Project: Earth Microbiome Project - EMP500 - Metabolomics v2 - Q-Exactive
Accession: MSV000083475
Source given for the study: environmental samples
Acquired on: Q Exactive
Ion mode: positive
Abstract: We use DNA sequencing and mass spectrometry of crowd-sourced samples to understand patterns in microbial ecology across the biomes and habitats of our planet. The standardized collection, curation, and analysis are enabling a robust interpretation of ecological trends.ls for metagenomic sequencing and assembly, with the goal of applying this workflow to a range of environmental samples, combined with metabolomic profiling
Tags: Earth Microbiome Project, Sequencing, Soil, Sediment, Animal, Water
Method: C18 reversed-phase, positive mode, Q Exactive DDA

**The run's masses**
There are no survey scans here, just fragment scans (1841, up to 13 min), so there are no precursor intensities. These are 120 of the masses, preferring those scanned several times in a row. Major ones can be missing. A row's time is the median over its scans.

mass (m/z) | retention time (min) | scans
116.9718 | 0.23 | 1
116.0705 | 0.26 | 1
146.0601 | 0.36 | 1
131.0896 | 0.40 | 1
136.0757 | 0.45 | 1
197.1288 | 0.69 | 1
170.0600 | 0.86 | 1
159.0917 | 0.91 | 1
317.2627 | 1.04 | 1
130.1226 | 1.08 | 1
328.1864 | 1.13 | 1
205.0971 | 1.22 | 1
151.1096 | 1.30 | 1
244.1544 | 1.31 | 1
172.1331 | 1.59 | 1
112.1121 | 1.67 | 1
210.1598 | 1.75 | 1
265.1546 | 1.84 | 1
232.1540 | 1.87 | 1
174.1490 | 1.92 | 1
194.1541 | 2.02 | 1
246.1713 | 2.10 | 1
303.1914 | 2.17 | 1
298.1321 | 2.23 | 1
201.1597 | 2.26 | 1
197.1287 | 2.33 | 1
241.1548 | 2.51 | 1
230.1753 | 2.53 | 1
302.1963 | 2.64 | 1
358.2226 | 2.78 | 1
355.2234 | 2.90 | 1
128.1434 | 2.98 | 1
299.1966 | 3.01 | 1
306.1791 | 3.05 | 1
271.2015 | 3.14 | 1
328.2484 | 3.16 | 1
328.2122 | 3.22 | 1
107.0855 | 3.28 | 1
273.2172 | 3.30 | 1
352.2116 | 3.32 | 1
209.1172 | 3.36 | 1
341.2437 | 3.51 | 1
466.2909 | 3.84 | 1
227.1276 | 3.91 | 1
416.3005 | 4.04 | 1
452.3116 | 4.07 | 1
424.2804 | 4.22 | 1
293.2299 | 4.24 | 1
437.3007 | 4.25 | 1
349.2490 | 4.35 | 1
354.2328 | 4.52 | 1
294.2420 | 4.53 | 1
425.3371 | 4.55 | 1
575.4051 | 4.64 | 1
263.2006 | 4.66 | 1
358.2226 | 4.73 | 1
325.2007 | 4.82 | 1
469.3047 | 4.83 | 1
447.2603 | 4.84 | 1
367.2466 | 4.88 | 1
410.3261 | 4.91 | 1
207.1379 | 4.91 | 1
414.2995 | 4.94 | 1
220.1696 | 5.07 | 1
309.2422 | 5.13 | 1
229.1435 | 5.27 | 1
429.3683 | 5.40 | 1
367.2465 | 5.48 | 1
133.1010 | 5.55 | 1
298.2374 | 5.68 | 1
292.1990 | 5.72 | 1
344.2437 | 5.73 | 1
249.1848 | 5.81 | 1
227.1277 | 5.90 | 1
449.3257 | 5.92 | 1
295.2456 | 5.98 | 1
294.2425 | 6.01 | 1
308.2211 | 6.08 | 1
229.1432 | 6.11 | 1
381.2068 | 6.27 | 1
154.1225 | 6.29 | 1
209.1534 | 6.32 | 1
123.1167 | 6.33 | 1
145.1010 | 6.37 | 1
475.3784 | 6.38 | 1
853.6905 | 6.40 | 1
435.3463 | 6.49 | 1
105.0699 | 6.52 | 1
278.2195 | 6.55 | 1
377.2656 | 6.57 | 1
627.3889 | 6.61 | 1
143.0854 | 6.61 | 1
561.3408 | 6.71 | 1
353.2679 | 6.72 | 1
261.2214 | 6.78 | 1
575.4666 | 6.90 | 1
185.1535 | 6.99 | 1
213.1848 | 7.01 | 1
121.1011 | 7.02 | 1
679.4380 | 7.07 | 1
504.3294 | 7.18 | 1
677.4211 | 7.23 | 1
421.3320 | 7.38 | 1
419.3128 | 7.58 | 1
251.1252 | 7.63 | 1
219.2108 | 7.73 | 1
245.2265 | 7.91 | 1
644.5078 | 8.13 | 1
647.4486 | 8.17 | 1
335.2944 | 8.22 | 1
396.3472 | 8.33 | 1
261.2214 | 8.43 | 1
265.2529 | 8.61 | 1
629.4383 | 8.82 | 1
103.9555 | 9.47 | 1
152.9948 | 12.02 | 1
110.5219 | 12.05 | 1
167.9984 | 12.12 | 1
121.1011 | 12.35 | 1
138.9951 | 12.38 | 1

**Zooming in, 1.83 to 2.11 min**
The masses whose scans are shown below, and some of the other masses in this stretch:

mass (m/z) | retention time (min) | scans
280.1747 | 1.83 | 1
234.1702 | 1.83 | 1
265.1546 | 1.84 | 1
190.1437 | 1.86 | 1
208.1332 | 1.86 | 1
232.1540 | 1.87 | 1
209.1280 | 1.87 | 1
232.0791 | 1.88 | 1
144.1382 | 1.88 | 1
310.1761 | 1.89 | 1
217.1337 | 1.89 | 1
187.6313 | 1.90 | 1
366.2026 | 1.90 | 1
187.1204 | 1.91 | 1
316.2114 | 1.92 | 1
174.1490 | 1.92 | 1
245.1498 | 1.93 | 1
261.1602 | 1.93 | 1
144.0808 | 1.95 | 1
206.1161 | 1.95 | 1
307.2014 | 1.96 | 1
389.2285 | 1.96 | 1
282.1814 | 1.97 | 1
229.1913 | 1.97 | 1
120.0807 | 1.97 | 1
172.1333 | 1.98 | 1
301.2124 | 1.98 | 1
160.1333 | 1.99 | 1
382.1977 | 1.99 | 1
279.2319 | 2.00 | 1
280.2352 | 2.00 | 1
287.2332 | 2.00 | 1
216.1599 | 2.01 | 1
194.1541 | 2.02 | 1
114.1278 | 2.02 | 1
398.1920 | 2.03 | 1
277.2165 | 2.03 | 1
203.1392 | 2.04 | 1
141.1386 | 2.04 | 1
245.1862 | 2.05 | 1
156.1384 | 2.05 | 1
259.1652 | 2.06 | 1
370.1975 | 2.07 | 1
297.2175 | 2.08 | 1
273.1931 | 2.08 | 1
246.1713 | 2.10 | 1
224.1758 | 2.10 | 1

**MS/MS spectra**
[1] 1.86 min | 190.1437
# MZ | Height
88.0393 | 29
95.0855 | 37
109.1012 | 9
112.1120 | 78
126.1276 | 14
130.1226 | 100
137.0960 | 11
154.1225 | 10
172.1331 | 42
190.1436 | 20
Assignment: Peaks explained: 172.1331 C9H18NO2+, 130.1226 C7H16NO+, 112.1120 C7H14N+. Ion formula C9H20NO3+; adduct and structure open.

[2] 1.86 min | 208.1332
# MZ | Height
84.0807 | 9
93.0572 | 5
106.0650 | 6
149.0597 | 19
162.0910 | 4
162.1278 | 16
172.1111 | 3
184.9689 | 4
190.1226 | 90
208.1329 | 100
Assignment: Assigned ions: 190.1226 C12H16NO+, 162.1278 C11H16N+, 162.0910 C10H12NO+, 149.0597 C9H9O2+, 106.0650 C7H8N+, 84.0807 C5H10N+. Ion formula C12H18NO2+; adduct and structure open.

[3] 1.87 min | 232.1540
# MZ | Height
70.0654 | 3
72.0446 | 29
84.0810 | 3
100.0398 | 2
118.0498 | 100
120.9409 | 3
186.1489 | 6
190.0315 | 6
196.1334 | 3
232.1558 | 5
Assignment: Ion formula C11H22NO4+; adduct and structure open.

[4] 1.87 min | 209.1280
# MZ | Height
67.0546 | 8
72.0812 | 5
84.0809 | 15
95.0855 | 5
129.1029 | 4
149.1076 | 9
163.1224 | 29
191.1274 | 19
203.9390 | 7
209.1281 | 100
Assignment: Ion formula C11H17N2O2+; adduct and structure open.

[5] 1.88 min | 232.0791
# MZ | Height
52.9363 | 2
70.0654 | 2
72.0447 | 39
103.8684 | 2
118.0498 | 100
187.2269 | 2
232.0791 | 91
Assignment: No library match. Formula candidates: C7H15NNaO6+, score 0.34. Low-mass fragments fit 118.0498 C4H8NO3+, 72.0447 C3H6NO+.

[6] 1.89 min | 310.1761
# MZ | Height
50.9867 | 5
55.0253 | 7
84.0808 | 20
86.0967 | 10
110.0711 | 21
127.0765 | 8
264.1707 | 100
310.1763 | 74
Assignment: Likely formula C15H23N3O4 ([M+H]+, ion C15H24N3O4+).
Candidates for C15H23N3O4 [M+H]+, with the chance of each:
- CC(=O)CCCCCCC(=O)NC(Cc1cnc[nH]1)C(=O)O (in silico): 0.07
- CCCCCCCC(=O)C(=O)NC(Cc1cnc[nH]1)C(=O)O (in silico): 0.05
- O=CCCCCCCCC(=O)NC(Cc1cnc[nH]1)C(=O)O (in silico): 0.05
- other: 0.83

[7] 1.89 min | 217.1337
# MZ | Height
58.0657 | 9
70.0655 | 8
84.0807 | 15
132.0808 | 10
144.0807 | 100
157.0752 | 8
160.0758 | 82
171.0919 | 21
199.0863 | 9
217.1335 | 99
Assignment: Assigned product ions: 171.0919 C11H11N2+, 160.0758 C10H10NO+, 144.0807 C10H10N+, 84.0807 C5H10N+. Ion formula C13H17N2O+; adduct and structure open.

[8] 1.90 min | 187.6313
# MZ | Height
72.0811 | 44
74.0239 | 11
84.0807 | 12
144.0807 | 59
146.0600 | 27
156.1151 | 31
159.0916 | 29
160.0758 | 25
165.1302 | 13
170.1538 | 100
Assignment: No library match. No confident formula.

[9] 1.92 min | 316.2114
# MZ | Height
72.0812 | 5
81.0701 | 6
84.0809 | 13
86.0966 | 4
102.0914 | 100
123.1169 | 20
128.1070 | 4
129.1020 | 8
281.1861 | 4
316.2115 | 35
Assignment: Likely formula C16H29NO5 ([M+H]+, ion C16H30NO5+).
Candidates for C16H29NO5 [M+H]+, with the chance of each:
- COC(=O)CCC(=O)OCCN1C(C)(C)CC(O)CC1(C)C: 0.10
- CC1(C)CC(OC(=O)CCCC(=O)O)CC(C)(C)N1CCO (in silico): 0.04
- COC(=O)CCC(=O)OC1CC(C)(C)N(CCO)C(C)(C)C1 (in silico): 0.04
- other: 0.82

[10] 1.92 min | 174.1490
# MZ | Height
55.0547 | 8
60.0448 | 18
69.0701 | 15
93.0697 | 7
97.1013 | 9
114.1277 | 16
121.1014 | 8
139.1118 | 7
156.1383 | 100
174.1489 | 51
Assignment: Tentatively 9-aminononanoic acid, NCCCCCCCCC(=O)O (C9H19NO2, [M+H]+).
Candidates for C9H19NO2 [M+H]+, with the chance of each:
- 9-aminononanoic acid, NCCCCCCCCC(=O)O: 0.62
- other: 0.38

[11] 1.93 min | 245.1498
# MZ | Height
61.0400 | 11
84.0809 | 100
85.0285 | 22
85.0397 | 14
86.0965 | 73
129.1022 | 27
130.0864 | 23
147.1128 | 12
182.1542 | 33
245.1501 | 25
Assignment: Likely formula C11H20N2O4 ([M+H]+, ion C11H21N2O4+).

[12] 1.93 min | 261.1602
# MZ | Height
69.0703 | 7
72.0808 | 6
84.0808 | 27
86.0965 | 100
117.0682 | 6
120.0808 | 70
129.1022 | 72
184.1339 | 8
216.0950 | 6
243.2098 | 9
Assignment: Assigned ions: 129.1022 C6H13N2O+, 120.0808 C8H10N+, 86.0965 C5H12N+. Ion formula probably C15H21N2O2+. Class: Carboxylic acids and derivatives.

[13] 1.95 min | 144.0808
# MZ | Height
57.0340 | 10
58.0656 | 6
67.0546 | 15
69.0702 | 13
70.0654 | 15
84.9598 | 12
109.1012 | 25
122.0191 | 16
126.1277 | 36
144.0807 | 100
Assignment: Ion formula probably C10H10N+. The call may need more than this one scan.

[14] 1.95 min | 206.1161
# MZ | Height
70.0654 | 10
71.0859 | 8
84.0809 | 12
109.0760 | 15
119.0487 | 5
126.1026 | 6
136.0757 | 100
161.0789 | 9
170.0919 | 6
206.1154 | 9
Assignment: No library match. No confident formula. Low-mass fragments fit 136.0757 C8H10NO+, 126.1026 C6H12N3+, 84.0809 C5H10N+, 71.0859 C5H11+, 70.0654 C4H8N+.

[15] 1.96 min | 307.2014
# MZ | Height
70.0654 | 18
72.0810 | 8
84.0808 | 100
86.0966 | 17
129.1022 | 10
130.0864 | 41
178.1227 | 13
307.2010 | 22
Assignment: Ion formula probably C17H27N2O3+. The call may need more than this one scan.

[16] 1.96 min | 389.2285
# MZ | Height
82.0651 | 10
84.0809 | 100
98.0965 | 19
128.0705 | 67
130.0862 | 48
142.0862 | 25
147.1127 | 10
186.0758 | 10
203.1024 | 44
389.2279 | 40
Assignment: Likely formula C18H32N2O7 ([M+H]+, ion C18H33N2O7+). Class: Carboxylic acids and derivatives.

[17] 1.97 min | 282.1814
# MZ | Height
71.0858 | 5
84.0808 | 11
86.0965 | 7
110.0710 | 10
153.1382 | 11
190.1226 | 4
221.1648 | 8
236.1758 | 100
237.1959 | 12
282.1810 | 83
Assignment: Assigned ions: 236.1758 C13H22N3O+, 153.1382 C9H17N2+. [M+H]+ of C14H23N3O3; probably 3-(1H-imidazol-5-yl)-2-(octanoylamino)propanoic acid, CCCCCCCC(=O)NC(Cc1cnc[nH]1)C(=O)O or a near isomer.
Candidates for C14H23N3O3 [M+H]+, with the chance of each:
- 3-(1H-imidazol-5-yl)-2-(octanoylamino)propanoic acid, CCCCCCCC(=O)NC(Cc1cnc[nH]1)C(=O)O: 0.10
- other: 0.90

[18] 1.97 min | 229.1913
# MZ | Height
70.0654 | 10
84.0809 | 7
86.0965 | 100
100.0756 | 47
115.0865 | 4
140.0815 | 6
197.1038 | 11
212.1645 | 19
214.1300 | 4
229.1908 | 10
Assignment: Ion formula C12H25N2O2+; adduct and structure open.

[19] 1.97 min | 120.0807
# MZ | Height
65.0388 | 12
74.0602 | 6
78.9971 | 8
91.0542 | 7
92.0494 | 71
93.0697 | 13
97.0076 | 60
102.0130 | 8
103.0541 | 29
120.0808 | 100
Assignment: Ion formula C8H10N+; adduct and structure open.

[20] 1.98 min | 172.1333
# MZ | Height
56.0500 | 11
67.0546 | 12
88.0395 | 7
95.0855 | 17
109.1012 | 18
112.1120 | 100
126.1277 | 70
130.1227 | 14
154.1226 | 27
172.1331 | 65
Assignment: Fragments: 154.1226 C9H16NO+, 130.1227 C7H16NO+, 126.1277 C8H16N+, 112.1120 C7H14N+, 95.0855 C7H11+, 67.0546 C5H7+. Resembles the [M+H]+ spectrum of 1-acetamido-4-methylcyclohexane-1-carboxylic acid (CC(=O)NC1(C(=O)O)CCC(C)CC1, m/z 200.1281); the precursor differs by -CO. That gives C9H17NO2 ([M+H]+). The link is tentative.

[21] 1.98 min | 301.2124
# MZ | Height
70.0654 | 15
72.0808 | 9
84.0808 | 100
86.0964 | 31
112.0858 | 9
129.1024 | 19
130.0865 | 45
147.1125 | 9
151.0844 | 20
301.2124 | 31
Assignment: Ion formula probably C15H29N2O4+. Class: Carboxylic acids and derivatives.
Candidates for C15H28N2O4 [M+H]+, with the chance of each:
- 6-amino-2-(8-oxononanoylamino)hexanoic acid, CC(=O)CCCCCCC(=O)NC(CCCCN)C(=O)O: 0.09
- 6-amino-2-(9-oxononanoylamino)hexanoic acid, NCCCCC(NC(=O)CCCCCCCC=O)C(=O)O: 0.09
- other: 0.82

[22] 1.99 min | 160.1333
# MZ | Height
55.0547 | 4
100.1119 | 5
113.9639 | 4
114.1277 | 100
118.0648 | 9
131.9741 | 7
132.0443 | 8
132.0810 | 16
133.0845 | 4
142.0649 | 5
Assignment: Ion formula C8H18NO2+; adduct and structure open. This scan alone may not settle the call.

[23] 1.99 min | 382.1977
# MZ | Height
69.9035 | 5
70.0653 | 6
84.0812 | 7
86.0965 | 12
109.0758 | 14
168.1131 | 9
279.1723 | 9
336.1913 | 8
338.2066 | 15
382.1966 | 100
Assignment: Likely formula C18H27N3O6 ([M+H]+, ion C18H28N3O6+). This scan alone may not settle the call.
Candidates for C18H27N3O6 [M+H]+, with the chance of each:
- Tyr-Thr-Val, CC(C)C(NC(=O)C(NC(=O)C(N)Cc1ccc(O)cc1)C(C)O)C(=O)O: 0.37
- Thr-Tyr-Val, CC(C)C(NC(=O)C(Cc1ccc(O)cc1)NC(=O)C(N)C(C)O)C(=O)O: 0.04
- other: 0.59

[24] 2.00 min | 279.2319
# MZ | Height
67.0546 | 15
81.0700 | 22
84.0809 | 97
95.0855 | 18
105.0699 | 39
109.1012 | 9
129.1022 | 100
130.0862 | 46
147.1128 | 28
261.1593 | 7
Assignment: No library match. No confident formula. Low-mass fragments fit 109.1012 C8H13+, 105.0699 C8H9+, 95.0855 C7H11+, 81.0700 C6H9+, 67.0546 C5H7+.

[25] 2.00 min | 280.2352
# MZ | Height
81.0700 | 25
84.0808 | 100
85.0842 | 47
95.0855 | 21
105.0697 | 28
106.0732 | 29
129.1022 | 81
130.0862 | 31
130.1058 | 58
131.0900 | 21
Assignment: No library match. No confident formula. Low-mass fragments fit 129.1022 C6H13N2O+, 84.0808 C5H10N+.

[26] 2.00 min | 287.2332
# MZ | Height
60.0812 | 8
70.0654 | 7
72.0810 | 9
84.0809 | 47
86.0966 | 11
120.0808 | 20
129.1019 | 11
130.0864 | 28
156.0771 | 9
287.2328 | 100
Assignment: Ion formula C15H31N2O3+; adduct and structure open.
Candidates for C15H31N2O3 [M]+, with the chance of each:
- CCCCCC(=O)NC(CCCC[N+](C)(C)C)C(=O)O (in silico): 0.12
- other: 0.88

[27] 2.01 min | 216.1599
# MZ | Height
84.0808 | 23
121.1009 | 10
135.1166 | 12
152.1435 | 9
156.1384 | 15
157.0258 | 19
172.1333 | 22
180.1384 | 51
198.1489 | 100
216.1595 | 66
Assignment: Likely formula C11H21NO3 ([M+H]+, ion C11H22NO3+).

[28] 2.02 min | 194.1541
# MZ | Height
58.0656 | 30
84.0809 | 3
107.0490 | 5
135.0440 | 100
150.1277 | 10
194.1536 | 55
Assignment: Ion formula probably C12H20NO+.

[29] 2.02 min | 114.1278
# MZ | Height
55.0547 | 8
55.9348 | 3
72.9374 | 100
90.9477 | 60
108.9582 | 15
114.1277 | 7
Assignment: Ion formula probably C7H16N+. Some main peaks are unassigned, so the spectrum may be mixed.

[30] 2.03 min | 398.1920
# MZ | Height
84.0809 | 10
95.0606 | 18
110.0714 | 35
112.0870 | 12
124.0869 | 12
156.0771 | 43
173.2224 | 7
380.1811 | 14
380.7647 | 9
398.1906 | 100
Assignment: Ion C18H28N3O7+; neutral C18H27N3O7, RDBE 7; structure open.

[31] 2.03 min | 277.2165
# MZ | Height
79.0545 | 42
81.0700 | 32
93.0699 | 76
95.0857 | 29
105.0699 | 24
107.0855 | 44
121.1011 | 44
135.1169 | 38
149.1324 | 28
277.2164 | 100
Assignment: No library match. No confident formula. Low-mass fragments fit 135.1169 C10H15+, 107.0855 C8H11+, 93.0699 C7H9+, 81.0700 C6H9+, 79.0545 C6H7+.

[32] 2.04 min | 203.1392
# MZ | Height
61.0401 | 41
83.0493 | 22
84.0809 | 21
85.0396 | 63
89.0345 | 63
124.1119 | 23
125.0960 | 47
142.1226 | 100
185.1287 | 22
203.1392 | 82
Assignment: Assigned ions: 185.1287 C9H17N2O2+, 142.1226 C8H16NO+, 125.0960 C8H13O+, 124.1119 C8H14N+, 89.0345 C2H5N2O2+, 85.0396 C3H5N2O+. Likely formula C9H18N2O3 ([M+H]+, ion C9H19N2O3+).

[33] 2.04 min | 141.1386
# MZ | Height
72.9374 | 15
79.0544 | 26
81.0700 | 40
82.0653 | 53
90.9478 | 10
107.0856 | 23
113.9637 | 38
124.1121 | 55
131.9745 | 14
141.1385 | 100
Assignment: Ion formula C8H17N2+; adduct and structure open.

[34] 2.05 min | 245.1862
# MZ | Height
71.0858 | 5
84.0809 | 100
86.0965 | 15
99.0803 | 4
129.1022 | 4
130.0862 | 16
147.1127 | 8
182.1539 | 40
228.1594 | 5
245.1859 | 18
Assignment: Likely formula C12H24N2O3 ([M+H]+, ion C12H25N2O3+). Class: Carboxylic acids and derivatives.
Candidates for C12H24N2O3 [M+H]+, with the chance of each:
- 2-amino-6-(hexanoylamino)hexanoic acid, CCCCCC(=O)NCCCCC(N)C(=O)O: 0.19
- 6-amino-2-(hexanoylamino)hexanoic acid, CCCCCC(=O)NC(CCCCN)C(=O)O: 0.14
- other: 0.67

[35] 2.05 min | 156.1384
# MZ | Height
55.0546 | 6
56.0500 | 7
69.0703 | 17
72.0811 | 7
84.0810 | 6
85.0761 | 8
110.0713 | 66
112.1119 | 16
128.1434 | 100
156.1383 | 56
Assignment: Ion formula C9H18NO+; adduct and structure open.

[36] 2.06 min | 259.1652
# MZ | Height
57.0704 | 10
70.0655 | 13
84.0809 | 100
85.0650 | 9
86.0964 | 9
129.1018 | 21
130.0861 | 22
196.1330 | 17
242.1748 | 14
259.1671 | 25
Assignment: Likely formula C12H22N2O4 ([M+H]+, ion C12H23N2O4+).

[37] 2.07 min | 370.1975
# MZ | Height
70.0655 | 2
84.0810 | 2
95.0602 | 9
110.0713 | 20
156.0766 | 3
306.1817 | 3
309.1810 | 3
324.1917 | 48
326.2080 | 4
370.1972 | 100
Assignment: Likely formula C17H27N3O6 ([M+H]+, ion C17H28N3O6+).
Candidates for C17H27N3O6 [M+H]+, with the chance of each:
- O=C(O)CCCCCCCCC(O)C(=O)NC(Cc1cnc[nH]1)C(=O)O (in silico): 0.09
- O=C(O)CCCCCCCC(O)CC(=O)NC(Cc1cnc[nH]1)C(=O)O (in silico): 0.05
- other: 0.86

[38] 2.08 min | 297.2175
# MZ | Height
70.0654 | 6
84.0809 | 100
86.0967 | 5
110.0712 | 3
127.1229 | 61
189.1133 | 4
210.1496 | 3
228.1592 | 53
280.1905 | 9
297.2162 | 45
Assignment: Likely formula C16H28N2O3 ([M+H]+, ion C16H29N2O3+).

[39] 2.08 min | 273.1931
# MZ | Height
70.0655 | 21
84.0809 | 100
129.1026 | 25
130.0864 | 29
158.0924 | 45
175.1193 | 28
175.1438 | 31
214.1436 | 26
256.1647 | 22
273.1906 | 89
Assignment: Likely formula C12H24N4O3 ([M+H]+, ion C12H25N4O3+).

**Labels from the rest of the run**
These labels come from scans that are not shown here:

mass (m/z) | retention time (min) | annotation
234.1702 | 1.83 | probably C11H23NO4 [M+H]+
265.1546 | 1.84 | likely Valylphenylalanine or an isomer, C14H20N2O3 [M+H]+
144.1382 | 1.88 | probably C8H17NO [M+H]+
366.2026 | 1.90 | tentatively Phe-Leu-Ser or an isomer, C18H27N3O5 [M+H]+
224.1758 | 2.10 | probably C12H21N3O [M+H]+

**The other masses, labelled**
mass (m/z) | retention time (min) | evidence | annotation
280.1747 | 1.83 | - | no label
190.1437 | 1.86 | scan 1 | C9H20NO3+
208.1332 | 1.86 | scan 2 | C12H18NO2+
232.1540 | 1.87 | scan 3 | C11H22NO4+
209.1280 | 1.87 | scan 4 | C11H17N2O2+
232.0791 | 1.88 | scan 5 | no label
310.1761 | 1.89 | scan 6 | probably C15H23N3O4 [M+H]+
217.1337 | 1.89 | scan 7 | C13H17N2O+
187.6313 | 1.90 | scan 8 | no label
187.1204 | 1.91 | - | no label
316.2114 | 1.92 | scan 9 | probably C16H29NO5 [M+H]+
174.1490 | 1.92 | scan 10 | tentatively 9-aminononanoic acid, C9H19NO2 [M+H]+
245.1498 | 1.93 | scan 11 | probably C11H20N2O4 [M+H]+
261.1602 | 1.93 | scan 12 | tentatively C15H21N2O2+
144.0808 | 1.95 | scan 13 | tentatively C10H10N+
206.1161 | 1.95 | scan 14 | no label
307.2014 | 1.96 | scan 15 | tentatively C17H27N2O3+
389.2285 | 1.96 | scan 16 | probably C18H32N2O7 [M+H]+
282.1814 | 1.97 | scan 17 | likely 3-(1H-imidazol-5-yl)-2-(octanoylamino)propanoic acid or an isomer, C14H23N3O3 [M+H]+
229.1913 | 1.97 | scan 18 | C12H25N2O2+
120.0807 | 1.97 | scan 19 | C8H10N+
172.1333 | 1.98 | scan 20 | probably C9H17NO2 [M+H]+
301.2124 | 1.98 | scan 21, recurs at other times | tentatively C15H29N2O4+ (perhaps background, or a peak's tail)
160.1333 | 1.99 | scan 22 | probably C8H18NO2+
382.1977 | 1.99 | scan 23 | probably C18H27N3O6 [M+H]+
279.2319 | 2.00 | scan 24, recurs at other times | no label (perhaps background, or a peak's tail)
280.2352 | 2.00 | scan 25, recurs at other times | no label (perhaps background, or a peak's tail)
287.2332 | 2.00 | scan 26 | C15H31N2O3+
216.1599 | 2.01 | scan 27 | probably C11H21NO3 [M+H]+
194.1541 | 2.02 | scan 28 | tentatively C12H20NO+
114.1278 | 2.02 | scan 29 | tentatively C7H16N+ (the spectrum may be mixed)
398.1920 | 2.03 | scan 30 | C18H28N3O7+
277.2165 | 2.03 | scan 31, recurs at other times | no label (perhaps background, or a peak's tail)
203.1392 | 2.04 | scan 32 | probably C9H18N2O3 [M+H]+
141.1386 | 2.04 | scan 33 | C8H17N2+
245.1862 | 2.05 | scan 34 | probably C12H24N2O3 [M+H]+
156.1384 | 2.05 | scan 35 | C9H18NO+
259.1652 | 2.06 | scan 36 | probably C12H22N2O4 [M+H]+
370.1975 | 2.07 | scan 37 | probably C17H27N3O6 [M+H]+
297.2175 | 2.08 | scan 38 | probably C16H28N2O3 [M+H]+
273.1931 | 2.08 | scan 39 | probably C12H24N4O3 [M+H]+
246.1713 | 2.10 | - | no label